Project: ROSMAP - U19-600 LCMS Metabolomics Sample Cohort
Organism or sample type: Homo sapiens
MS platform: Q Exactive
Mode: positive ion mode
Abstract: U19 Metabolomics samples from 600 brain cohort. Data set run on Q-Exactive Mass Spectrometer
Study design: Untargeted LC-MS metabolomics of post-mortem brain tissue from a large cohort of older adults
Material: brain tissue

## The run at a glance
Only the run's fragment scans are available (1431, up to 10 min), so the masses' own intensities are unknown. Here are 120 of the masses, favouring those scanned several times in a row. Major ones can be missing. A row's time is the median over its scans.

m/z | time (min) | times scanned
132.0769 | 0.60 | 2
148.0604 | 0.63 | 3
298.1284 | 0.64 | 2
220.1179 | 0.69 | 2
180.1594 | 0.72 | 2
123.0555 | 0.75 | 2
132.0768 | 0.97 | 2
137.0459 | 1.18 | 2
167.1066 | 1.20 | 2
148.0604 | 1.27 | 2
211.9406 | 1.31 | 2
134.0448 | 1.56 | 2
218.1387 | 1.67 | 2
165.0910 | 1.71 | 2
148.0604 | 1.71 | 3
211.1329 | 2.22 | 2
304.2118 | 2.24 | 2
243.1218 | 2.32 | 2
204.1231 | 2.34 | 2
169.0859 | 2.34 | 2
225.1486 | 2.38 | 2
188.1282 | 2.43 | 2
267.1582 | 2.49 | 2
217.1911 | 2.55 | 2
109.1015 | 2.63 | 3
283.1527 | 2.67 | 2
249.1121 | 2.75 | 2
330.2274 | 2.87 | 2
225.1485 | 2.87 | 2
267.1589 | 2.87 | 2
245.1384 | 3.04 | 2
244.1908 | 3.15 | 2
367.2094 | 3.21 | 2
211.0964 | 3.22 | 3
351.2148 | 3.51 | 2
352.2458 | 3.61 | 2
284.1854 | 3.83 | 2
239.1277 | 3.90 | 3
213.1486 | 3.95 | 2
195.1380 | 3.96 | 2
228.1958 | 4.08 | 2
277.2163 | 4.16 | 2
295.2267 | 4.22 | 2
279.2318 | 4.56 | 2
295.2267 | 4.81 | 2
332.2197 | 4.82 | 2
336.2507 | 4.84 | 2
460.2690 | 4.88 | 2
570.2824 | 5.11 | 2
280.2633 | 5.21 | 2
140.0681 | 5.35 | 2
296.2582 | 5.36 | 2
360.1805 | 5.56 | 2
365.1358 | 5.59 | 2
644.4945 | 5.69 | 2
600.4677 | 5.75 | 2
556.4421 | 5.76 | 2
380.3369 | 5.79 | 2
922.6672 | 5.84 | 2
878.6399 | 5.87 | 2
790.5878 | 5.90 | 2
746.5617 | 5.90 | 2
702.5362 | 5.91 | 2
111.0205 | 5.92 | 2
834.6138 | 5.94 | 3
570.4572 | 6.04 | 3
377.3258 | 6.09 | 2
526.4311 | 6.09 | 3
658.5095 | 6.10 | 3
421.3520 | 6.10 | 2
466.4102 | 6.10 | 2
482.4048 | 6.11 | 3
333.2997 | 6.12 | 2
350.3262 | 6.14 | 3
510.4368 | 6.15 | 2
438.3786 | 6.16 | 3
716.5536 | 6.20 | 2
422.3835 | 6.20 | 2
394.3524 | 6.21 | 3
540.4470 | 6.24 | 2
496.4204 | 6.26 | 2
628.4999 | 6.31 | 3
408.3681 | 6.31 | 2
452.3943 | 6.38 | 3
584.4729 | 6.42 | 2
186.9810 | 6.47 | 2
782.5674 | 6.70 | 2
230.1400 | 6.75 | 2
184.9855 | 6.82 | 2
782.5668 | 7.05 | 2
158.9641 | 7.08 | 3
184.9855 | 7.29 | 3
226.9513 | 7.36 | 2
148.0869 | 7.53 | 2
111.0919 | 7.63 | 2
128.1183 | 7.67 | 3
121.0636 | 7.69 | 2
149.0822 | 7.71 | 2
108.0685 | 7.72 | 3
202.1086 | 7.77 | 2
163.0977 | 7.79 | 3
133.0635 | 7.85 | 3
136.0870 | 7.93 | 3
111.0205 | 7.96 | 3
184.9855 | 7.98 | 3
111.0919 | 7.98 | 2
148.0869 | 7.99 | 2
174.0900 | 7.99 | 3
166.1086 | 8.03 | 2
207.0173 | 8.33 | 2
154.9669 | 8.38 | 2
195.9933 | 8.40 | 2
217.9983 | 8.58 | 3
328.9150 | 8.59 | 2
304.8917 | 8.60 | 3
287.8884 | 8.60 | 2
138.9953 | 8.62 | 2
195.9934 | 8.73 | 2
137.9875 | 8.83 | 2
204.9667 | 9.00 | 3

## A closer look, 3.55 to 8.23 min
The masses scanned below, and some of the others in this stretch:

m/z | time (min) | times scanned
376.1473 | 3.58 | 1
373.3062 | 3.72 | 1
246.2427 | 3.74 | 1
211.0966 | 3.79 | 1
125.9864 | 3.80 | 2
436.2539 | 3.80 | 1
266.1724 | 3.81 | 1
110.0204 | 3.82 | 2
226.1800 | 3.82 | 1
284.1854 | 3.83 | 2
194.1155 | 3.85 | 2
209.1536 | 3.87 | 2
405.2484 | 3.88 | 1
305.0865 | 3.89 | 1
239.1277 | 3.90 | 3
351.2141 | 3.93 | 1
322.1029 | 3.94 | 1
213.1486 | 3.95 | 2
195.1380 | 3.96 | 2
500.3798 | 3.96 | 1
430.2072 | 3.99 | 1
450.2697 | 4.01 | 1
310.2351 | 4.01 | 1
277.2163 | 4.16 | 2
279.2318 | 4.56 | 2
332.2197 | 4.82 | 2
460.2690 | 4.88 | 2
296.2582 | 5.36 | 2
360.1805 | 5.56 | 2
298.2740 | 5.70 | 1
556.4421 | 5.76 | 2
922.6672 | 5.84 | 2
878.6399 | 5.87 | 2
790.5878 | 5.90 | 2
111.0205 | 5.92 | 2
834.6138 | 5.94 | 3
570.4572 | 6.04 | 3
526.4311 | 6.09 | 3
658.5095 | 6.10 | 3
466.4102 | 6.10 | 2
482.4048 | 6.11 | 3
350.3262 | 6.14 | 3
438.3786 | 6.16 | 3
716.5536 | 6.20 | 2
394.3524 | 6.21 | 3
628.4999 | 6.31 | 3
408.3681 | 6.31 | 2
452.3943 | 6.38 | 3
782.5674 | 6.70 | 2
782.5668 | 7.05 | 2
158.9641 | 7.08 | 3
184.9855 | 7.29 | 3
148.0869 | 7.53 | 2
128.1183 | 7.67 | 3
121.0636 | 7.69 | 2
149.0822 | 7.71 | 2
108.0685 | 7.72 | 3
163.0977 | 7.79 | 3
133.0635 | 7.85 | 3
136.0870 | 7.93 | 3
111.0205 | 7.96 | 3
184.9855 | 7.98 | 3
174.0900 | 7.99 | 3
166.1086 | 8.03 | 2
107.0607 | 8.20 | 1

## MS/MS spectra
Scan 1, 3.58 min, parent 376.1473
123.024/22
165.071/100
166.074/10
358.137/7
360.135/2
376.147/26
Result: Haloperidol, C21H23ClFNO2, [M+H]+, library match (level 2). SMILES O=C(CCCN1CCC(O)(c2ccc(Cl)cc2)CC1)c1ccc(F)cc1. Compound class: Organooxygen compounds.
Peaks: 376.147 = C21H24ClFNO2+ (precursor); 123.024 = C7H4FO+

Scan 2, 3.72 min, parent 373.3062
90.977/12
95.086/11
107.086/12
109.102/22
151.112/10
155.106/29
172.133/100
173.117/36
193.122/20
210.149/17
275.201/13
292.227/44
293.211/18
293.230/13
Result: Best ion formula, uncertain: C20H41N2O4+. Another ion of the same compound would help confirm this.
Peaks: 292.227 = C18H30NO2+; 193.122 = C12H17O2+; 173.117 = C9H17O3+; 172.133 = C9H18NO2+; 155.106 = C9H15O2+; 151.112 = C10H15O+; 109.102 = C8H13+; 107.086 = C8H11+; 95.086 = C7H11+

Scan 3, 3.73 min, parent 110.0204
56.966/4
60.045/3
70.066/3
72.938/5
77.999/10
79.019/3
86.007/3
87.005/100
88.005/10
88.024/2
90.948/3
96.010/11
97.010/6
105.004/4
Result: Reads as inorganic or metal-containing ion. This scan alone may not settle the call.

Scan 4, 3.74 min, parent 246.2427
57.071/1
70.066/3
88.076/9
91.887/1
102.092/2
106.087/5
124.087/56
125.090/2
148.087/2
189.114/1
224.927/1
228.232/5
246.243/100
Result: The ion is C14H32NO2+.

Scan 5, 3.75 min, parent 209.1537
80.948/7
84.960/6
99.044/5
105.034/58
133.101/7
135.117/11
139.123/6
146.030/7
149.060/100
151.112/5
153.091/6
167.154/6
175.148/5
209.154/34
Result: Best ion formula, uncertain: C13H21O2+.

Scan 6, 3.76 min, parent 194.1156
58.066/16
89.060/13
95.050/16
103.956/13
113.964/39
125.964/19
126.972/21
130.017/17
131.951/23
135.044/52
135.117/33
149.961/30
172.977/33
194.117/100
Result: Reads as inorganic or metal-containing ion. This scan alone may not settle the call.

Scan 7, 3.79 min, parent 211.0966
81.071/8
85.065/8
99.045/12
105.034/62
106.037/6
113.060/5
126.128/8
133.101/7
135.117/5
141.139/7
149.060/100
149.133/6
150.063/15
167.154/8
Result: Likely formula C11H14O4 ([M+H]+, ion C11H15O4+).
Peaks: 149.060 = C9H9O2+ (loss of C2H6O2); 133.101 = C10H13+ (loss of CH2O4); 113.060 = C6H9O2+ (loss of C5H6O2); 105.034 = C7H5O+; 99.045 = C5H7O2+; 85.065 = C5H9O+; 81.071 = C6H9+
Chance of each structure for C11H14O4 [M+H]+: 2-(2-Hydroxyethoxy)ethyl benzoate, O=C(OCCOCCO)c1ccccc1 22%; other 78%

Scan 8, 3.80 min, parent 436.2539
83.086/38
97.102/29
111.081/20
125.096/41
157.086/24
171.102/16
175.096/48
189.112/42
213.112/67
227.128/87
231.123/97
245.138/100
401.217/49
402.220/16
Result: Best ion formula, uncertain: C20H38NO9+.
Peaks: 401.217 = C20H33O8+ (loss of H2O + NH3); 245.138 = C12H21O5+; 231.123 = C11H19O5+; 227.128 = C12H19O4+; 213.112 = C11H17O4+; 189.112 = C9H17O4+; 175.096 = C8H15O4+; 171.102 = C9H15O3+; 157.086 = C8H13O3+; 125.096 = C8H13O+; 111.081 = C7H11O+; 97.102 = C7H13+; 83.086 = C6H11+

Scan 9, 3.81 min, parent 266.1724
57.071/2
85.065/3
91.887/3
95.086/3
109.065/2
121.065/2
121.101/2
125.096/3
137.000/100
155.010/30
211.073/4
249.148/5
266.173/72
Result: The ion is C13H25NNaO3+. Another ion of the same compound would help confirm this.

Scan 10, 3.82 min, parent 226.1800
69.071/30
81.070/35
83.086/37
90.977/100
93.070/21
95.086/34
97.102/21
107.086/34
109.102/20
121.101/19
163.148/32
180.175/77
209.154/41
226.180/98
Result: Best ion formula, uncertain: C13H24NO2+.
Peaks: 226.180 = C13H24NO2+ (precursor); 209.154 = C13H21O2+ (loss of NH3); 180.175 = C12H22N+ (loss of CH2O2); 163.148 = C12H19+ (loss of CH5NO2); 121.101 = C9H13+; 109.102 = C8H13+; 107.086 = C8H11+; 97.102 = C7H13+; 95.086 = C7H11+; 93.070 = C7H9+; 83.086 = C6H11+; 81.070 = C6H9+; 69.071 = C5H9+

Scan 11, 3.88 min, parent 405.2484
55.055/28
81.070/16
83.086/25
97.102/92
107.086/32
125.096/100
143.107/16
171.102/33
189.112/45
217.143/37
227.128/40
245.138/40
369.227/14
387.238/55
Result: Best ion formula, uncertain: C20H37O8+.
Peaks: 387.238 = C20H35O7+ (loss of H2O); 245.138 = C12H21O5+; 227.128 = C12H19O4+; 217.143 = C11H21O4+; 189.112 = C9H17O4+; 171.102 = C9H15O3+; 143.107 = C8H15O2+; 125.096 = C8H13O+; 107.086 = C8H11+; 97.102 = C7H13+; 83.086 = C6H11+; 81.070 = C6H9+; 55.055 = C4H7+

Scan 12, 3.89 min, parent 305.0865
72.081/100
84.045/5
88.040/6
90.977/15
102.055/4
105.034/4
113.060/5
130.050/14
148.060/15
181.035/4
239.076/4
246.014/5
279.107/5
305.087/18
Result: Low-mass fragments fit 130.050 C5H8NO3+, 88.040 C3H6NO2+, 84.045 C4H6NO+.

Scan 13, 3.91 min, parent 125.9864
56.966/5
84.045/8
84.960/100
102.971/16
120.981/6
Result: Likely calcium adduct ion: CaC3H4NO2+.

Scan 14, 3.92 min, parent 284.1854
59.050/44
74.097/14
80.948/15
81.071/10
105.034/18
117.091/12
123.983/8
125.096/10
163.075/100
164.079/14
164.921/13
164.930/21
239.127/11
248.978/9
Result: Best ion formula, uncertain: C15H26NO4+. Much of the strong signal is not assigned to this ion.

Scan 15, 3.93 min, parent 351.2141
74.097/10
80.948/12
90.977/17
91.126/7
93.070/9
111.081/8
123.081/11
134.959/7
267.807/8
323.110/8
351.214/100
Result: The ion is C18H32NaO5+. Another ion of the same compound would help confirm this.

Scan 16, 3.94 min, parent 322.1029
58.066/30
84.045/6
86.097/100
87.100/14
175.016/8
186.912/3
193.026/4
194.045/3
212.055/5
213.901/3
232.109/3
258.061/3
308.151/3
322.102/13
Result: Formula candidates: C10H22NNaO7P+ 0.14. Low-mass fragments fit 86.097 C5H12N+, 84.045 C4H6NO+. Possible markers: 86.097 (leucine or isoleucine immonium).

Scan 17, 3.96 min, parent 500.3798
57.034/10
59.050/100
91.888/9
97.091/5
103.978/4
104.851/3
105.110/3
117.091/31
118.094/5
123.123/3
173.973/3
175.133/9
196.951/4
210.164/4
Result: [M+NH4]+ of C24H50O9, probably PPG (8), CC(O)COC(C)COC(C)COC(C)COC(C)COC(C)COC(C)COC(C)CO. Likely class: Organooxygen compounds. This scan alone may not settle the call.
Peaks: 175.133 = C9H19O3+; 117.091 = C6H13O2+; 59.050 = C3H7O+; 57.034 = C3H5O+
Chance of each structure for C24H50O9 [M+NH4]+: PPG (8), CC(O)COC(C)COC(C)COC(C)COC(C)COC(C)COC(C)COC(C)CO 84%; other 16%

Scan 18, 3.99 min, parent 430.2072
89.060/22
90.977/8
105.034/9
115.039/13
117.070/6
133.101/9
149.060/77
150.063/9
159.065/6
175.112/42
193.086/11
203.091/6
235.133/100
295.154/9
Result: Likely formula C20H28O9 ([M+NH4]+, ion C20H32NO9+). Likely class: Benzene and substituted derivatives. This scan alone may not settle the call.
Peaks: 295.154 = C16H23O5+; 235.133 = C14H19O3+; 203.091 = C9H15O5+; 193.086 = C11H13O3+; 175.112 = C12H15O+; 159.065 = C7H11O4+; 149.060 = C9H9O2+; 133.101 = C10H13+; 117.070 = C9H9+; 115.039 = C5H7O3+; 105.034 = C7H5O+; 89.060 = C4H9O2+
Chance of each structure for C20H28O9 [M+NH4]+: O=C(CCCC(=O)OCCOCCOC(=O)c1ccccc1)OCCOCCO (in silico) 11%; other 89%

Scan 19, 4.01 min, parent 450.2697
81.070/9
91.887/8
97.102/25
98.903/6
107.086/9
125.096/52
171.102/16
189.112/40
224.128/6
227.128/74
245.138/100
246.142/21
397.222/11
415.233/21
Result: Best ion formula, uncertain: C21H40NO9+.
Peaks: 415.233 = C21H35O8+ (loss of H2O + NH3); 245.138 = C12H21O5+; 227.128 = C12H19O4+; 224.128 = C12H18NO3+; 189.112 = C9H17O4+; 171.102 = C9H15O3+; 125.096 = C8H13O+; 107.086 = C8H11+; 97.102 = C7H13+; 81.070 = C6H9+

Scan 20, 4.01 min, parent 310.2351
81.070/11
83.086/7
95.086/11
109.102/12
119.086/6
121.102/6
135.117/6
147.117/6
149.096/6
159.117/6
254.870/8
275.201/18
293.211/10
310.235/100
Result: The ion is C16H33NNaO3+. Another ion of the same compound would help confirm this.
Peaks: 310.235 = C16H33NNaO3+ (precursor); 159.117 = C12H15+; 149.096 = C10H13O+; 147.117 = C11H15+; 135.117 = C10H15+; 121.102 = C9H13+; 119.086 = C9H11+; 109.102 = C8H13+; 95.086 = C7H11+; 83.086 = C6H11+; 81.070 = C6H9+

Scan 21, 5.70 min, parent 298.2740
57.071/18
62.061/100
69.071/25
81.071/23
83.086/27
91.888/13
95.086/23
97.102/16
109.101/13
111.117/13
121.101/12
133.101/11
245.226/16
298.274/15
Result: NAE 16:1, C18H35NO2, [M+H]+; N-acylethanolamine by its class-specific fragments.
Peaks: 298.274 = C18H36NO2+ (precursor); 245.226 = C18H29+ (loss of 2 H2O + NH3); 133.101 = C10H13+; 121.101 = C9H13+; 111.117 = C8H15+; 109.101 = C8H13+; 97.102 = C7H13+; 95.086 = C7H11+; 83.086 = C6H11+; 81.071 = C6H9+; 69.071 = C5H9+; 62.061 = C2H8NO+; 57.071 = C4H9+

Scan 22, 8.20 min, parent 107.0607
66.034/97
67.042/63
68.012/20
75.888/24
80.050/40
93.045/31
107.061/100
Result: The ion is C6H7N2+.
Peaks: 107.061 = C6H7N2+ (precursor); 93.045 = C5H5N2+ (loss of CH2); 80.050 = C5H6N+ (loss of HCN); 66.034 = C4H4N+ (loss of C2H3N)

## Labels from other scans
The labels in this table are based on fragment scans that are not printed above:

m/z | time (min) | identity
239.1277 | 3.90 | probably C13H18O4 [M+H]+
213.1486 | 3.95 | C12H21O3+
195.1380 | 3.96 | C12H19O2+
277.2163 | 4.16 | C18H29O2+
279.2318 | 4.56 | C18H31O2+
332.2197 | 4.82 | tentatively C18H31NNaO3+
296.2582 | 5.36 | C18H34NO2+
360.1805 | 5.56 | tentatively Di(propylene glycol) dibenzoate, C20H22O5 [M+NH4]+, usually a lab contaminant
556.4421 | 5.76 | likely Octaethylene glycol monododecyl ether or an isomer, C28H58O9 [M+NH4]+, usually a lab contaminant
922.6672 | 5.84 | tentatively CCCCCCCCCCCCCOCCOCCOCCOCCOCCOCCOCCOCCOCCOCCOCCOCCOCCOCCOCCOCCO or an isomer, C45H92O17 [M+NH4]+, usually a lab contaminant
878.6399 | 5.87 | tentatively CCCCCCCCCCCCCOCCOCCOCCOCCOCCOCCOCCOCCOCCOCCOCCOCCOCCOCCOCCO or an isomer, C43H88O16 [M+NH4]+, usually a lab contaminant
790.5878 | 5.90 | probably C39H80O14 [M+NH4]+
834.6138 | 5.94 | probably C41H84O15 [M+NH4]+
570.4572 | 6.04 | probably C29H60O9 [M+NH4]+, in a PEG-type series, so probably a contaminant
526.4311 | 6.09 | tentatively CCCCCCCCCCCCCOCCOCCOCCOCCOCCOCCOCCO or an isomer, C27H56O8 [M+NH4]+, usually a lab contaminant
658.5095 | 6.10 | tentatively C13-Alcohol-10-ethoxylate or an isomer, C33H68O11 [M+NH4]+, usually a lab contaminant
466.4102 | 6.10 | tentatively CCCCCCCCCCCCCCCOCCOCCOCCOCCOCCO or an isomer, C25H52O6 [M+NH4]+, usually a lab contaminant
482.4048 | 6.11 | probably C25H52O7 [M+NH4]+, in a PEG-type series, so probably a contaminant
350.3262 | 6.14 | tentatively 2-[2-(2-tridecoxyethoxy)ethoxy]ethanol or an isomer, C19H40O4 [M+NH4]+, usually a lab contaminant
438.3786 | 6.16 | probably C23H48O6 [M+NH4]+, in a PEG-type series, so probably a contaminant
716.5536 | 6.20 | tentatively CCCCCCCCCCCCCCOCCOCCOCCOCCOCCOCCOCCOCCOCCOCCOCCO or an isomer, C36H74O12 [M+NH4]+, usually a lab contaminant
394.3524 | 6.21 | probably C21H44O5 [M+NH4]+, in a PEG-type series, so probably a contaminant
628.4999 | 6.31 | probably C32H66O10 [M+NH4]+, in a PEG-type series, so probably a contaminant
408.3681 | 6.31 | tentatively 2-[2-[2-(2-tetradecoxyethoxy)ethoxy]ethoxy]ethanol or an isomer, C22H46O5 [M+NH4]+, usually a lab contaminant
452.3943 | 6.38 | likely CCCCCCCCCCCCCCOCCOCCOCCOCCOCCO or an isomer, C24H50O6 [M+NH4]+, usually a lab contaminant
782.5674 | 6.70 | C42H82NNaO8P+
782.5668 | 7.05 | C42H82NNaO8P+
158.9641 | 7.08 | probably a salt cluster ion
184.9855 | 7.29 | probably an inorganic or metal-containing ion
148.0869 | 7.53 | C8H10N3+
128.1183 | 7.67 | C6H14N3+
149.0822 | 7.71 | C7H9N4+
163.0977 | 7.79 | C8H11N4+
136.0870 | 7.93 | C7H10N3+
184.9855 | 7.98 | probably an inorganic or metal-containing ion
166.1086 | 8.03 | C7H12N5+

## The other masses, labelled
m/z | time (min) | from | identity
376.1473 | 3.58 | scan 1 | putatively Haloperidol, C21H23ClFNO2 [M+H]+
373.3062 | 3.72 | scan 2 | tentatively C20H41N2O4+
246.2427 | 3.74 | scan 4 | probably C14H32NO2+
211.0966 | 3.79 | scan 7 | probably C11H14O4 [M+H]+
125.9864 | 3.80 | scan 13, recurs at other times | probably a calcium adduct ion (perhaps background, or a peak's tail)
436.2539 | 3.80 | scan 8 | tentatively C20H38NO9+
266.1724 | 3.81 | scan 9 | probably C13H25NNaO3+
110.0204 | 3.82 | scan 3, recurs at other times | probably an inorganic or metal-containing ion (perhaps background, or a peak's tail)
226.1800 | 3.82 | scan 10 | tentatively C13H24NO2+
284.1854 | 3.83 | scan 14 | tentatively C15H26NO4+ (the spectrum may be mixed)
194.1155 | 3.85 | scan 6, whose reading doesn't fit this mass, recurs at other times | unassigned (perhaps background, or a peak's tail)
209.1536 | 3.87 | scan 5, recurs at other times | tentatively C13H21O2+ (perhaps background, or a peak's tail)
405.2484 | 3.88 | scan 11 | tentatively C20H37O8+
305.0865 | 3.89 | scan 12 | unassigned
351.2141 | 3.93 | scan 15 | probably C18H32NaO5+
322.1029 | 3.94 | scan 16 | unassigned
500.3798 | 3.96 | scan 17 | likely PPG (8), C24H50O9 [M+NH4]+, usually a lab contaminant
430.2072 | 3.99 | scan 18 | probably C20H28O9 [M+NH4]+
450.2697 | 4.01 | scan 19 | tentatively C21H40NO9+
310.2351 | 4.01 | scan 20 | probably C16H33NNaO3+
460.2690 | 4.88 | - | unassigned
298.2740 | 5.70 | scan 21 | NAE 16:1, C18H35NO2 [M+H]+
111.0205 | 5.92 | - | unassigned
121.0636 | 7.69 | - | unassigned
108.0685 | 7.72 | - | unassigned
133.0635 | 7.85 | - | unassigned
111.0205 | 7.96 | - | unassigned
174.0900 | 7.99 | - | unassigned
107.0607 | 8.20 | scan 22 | C6H7N2+